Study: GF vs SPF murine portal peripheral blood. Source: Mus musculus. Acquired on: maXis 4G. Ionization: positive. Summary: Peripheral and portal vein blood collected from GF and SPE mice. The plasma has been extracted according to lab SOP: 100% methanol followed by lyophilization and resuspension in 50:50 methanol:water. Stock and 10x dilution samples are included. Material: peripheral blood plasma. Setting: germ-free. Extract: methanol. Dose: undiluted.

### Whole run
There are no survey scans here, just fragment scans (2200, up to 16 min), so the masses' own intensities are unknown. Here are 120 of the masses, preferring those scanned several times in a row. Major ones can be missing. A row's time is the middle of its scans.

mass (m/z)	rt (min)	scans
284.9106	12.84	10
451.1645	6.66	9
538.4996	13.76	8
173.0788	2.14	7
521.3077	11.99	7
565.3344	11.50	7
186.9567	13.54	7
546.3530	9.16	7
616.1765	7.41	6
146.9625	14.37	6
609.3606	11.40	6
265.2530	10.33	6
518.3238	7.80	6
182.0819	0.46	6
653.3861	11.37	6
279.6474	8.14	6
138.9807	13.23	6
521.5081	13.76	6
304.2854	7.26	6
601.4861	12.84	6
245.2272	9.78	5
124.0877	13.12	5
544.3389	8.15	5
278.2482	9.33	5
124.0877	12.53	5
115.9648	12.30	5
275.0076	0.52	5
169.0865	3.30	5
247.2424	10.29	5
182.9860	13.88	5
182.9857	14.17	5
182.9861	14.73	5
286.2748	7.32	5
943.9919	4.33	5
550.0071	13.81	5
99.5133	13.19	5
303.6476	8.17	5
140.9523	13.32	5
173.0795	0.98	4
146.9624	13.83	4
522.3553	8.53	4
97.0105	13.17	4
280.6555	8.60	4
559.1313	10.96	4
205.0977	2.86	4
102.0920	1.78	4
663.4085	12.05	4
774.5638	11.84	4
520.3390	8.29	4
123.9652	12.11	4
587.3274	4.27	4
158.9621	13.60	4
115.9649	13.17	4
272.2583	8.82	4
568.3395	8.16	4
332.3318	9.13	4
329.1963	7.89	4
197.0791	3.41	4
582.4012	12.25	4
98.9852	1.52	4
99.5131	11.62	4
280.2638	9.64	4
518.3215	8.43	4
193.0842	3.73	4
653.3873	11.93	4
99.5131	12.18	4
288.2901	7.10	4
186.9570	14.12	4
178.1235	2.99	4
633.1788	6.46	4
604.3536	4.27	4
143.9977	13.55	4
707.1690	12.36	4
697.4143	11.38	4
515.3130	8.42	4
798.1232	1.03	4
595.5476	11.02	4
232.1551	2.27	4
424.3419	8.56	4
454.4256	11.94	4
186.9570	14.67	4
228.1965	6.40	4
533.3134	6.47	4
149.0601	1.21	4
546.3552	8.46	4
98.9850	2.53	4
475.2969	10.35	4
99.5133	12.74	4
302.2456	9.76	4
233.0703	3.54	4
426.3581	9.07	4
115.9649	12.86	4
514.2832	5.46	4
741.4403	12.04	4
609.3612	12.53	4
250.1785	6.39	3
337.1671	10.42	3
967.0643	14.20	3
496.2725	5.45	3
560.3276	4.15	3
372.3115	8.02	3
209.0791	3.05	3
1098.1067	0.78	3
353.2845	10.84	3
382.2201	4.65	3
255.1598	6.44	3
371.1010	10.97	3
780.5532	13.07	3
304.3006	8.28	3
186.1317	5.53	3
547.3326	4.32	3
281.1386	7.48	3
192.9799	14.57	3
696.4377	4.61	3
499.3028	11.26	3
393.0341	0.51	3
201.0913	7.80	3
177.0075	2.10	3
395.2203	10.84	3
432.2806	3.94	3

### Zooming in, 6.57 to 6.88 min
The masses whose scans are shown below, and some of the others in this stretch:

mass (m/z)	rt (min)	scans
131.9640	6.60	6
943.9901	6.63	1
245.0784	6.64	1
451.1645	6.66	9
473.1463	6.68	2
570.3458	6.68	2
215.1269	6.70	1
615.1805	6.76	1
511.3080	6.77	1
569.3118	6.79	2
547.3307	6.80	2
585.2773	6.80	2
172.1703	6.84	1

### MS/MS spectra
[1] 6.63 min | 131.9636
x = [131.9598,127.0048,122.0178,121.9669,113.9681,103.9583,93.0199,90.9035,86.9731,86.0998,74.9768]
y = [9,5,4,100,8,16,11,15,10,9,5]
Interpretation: Reads as inorganic or metal-containing ion.

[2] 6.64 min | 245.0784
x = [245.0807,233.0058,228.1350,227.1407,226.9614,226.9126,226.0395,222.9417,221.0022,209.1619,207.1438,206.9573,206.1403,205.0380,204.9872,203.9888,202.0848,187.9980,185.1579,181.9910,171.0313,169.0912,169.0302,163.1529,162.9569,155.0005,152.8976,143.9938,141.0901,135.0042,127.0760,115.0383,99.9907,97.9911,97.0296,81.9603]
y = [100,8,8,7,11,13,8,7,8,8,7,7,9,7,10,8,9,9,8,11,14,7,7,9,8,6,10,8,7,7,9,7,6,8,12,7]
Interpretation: Assigned ions: 127.0760 C7H11O2+, 97.0296 C5H5O2+. Ion formula probably C12H14NaO4+.

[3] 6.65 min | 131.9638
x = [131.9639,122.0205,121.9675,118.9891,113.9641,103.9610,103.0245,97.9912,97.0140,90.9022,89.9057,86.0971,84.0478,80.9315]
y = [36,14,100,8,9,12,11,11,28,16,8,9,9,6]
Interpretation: Reads as inorganic or metal-containing ion.

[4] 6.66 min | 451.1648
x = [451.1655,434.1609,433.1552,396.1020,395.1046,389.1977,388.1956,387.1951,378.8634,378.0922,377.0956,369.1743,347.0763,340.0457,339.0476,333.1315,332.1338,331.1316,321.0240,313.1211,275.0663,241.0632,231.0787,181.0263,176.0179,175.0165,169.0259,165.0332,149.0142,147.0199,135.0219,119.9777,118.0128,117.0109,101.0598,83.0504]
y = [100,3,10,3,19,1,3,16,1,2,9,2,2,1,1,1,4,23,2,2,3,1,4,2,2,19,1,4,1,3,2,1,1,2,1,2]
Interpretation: Mass differences fit H2O to 433.1552, C4H8 to 395.1046. Small ions: 83.0504 C5H7O+.

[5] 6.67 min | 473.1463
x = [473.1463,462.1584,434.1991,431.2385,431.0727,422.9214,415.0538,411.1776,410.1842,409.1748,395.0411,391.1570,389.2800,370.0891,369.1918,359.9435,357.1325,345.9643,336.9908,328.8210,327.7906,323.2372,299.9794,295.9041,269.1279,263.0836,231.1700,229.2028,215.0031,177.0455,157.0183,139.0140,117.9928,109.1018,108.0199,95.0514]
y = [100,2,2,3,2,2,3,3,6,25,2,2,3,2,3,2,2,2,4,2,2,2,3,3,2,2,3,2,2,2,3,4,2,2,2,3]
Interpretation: Small ions: 139.0140 C5H3N2O3+, 109.1018 C8H13+.

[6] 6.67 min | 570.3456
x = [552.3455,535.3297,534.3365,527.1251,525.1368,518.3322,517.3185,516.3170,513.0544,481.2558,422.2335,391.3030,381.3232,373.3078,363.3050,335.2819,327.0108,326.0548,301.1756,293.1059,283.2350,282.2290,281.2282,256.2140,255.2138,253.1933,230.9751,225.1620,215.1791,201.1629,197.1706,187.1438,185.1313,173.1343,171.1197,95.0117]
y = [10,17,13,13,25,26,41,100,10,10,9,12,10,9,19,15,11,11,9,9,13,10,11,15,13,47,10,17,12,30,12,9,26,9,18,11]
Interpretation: Mass differences fit 3 H2O to 516.3170. Ion formula probably C30H52NO7S+. A better scan would help confirm this.

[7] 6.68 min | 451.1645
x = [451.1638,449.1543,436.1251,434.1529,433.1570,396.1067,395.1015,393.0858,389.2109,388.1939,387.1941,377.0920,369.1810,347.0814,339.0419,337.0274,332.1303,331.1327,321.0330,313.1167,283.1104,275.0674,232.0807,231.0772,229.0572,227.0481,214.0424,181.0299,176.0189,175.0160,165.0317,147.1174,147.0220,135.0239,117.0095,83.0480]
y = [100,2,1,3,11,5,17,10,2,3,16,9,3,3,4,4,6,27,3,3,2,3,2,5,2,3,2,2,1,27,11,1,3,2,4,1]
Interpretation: Mass differences fit H2O to 433.1570. Peaks explained: 433.1570 C19H31O7P2+, 175.0160 C6H8O4P+. Ion formula probably C19H33O8P2+.

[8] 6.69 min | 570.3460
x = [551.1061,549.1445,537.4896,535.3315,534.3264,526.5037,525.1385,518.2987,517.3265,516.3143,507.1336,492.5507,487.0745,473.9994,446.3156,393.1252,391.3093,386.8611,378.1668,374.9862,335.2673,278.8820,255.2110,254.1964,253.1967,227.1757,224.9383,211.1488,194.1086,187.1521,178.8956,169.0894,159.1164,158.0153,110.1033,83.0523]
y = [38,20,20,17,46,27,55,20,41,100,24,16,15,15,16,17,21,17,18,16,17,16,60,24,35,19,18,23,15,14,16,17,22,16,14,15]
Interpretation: Mass differences fit 2 H2O to 534.3264. Assigned ions: 534.3264 C30H48NO5S+, 255.2110 C19H27+. Ion formula probably C30H52NO7S+.

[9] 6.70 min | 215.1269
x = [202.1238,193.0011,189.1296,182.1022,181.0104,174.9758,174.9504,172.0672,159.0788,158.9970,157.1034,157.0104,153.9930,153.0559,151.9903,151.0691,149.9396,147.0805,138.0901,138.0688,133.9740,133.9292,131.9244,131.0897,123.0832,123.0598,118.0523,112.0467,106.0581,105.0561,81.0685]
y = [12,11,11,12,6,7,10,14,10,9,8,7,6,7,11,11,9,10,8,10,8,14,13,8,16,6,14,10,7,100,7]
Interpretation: Small ions: 105.0561 C4H9O3+.

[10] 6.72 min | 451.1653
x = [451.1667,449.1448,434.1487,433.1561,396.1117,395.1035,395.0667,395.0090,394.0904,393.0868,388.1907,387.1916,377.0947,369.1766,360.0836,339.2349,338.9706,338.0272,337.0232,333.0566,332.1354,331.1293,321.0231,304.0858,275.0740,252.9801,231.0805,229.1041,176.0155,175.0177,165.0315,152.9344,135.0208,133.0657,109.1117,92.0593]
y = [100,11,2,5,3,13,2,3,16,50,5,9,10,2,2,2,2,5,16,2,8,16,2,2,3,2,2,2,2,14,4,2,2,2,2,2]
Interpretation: Mass differences fit H2O to 433.1561, C4H8 to 395.1035.

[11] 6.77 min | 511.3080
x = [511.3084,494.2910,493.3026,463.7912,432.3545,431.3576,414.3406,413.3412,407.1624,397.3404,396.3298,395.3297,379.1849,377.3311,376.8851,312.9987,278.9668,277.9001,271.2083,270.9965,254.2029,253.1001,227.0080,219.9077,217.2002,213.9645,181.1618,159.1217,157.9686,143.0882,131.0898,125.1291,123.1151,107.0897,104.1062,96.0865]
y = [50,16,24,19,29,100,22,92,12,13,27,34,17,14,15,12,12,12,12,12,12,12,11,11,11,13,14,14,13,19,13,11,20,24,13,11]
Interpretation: Ion formula probably C28H47O6S+. A better scan would help confirm this. Some main peaks are unassigned, so the spectrum may be mixed.

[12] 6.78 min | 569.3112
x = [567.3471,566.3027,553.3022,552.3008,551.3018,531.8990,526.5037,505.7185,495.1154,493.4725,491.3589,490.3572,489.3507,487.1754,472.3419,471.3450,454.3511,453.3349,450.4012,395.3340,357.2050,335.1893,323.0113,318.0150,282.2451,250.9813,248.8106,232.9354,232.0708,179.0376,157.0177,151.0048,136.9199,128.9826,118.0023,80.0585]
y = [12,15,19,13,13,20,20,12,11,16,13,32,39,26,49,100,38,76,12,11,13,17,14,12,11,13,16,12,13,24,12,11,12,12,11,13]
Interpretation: Mass differences fit H2O to 551.3018. Peaks explained: 551.3018 C28H48NaO7S+, 471.3450 C28H48NaO4+, 335.1893 C16H31O5S+, 179.0376 C6H11O4S+. Ion C28H50NaO8S+, likely [M+Na]+ of C28H50O8S; structure open.

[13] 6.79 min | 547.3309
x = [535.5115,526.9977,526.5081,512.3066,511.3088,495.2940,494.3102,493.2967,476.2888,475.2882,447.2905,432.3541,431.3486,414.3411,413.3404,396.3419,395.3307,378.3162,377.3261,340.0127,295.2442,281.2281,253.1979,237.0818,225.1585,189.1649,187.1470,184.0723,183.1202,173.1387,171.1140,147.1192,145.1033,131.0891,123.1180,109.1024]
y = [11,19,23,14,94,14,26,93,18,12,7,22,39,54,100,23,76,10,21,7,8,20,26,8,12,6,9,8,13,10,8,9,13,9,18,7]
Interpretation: Elutes with scan 12, and together they fit one molecule, C28H50O8S, as [M+Na]+ there and [M+H]+ here. The ion is then C28H51O8S+.

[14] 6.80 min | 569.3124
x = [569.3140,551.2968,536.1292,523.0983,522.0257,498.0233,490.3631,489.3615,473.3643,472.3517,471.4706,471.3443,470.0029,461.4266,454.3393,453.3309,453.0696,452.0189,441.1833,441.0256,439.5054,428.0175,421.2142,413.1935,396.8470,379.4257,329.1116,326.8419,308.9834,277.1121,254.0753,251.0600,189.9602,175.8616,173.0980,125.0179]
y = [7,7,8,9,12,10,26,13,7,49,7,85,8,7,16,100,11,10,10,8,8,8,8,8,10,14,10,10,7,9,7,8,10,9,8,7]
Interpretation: Fragments: 471.3443 C28H48NaO4+, 277.1121 C12H21O5S+. Ion formula probably C28H50NaO8S+. Some main peaks are unassigned, so the spectrum may be mixed.

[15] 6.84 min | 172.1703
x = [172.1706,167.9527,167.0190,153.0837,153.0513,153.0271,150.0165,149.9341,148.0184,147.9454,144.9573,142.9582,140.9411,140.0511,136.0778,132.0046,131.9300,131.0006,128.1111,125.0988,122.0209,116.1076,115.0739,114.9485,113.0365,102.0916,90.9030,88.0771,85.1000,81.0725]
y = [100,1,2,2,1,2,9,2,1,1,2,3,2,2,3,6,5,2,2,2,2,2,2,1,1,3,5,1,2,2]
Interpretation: Mass differences fit C4H8 to 116.1076.

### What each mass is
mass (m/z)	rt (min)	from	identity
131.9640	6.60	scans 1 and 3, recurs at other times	probably an inorganic or metal-containing ion (perhaps background, or a peak's tail)
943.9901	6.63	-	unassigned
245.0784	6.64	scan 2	tentatively C12H14NaO4+
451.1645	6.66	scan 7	tentatively C19H33O8P2+
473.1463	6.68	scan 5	unassigned
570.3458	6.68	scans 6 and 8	tentatively C30H52NO7S+
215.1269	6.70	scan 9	unassigned
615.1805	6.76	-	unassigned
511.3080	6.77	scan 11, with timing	probably [M+H-2H2O]+ of the molecule that gives 547.3307 (C28H50O8S)
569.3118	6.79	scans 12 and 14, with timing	probably [M+Na]+ of the molecule that gives 547.3307 (C28H50O8S)
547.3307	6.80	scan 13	probably C28H50O8S [M+H]+
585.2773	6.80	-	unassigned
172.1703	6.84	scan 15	unassigned

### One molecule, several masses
- At 6.80 min, 3 masses probably come from one molecule, C28H50O8S: 547.3307 [M+H]+, 569.3118 [M+Na]+ and 511.3080 [M+H-2H2O]+.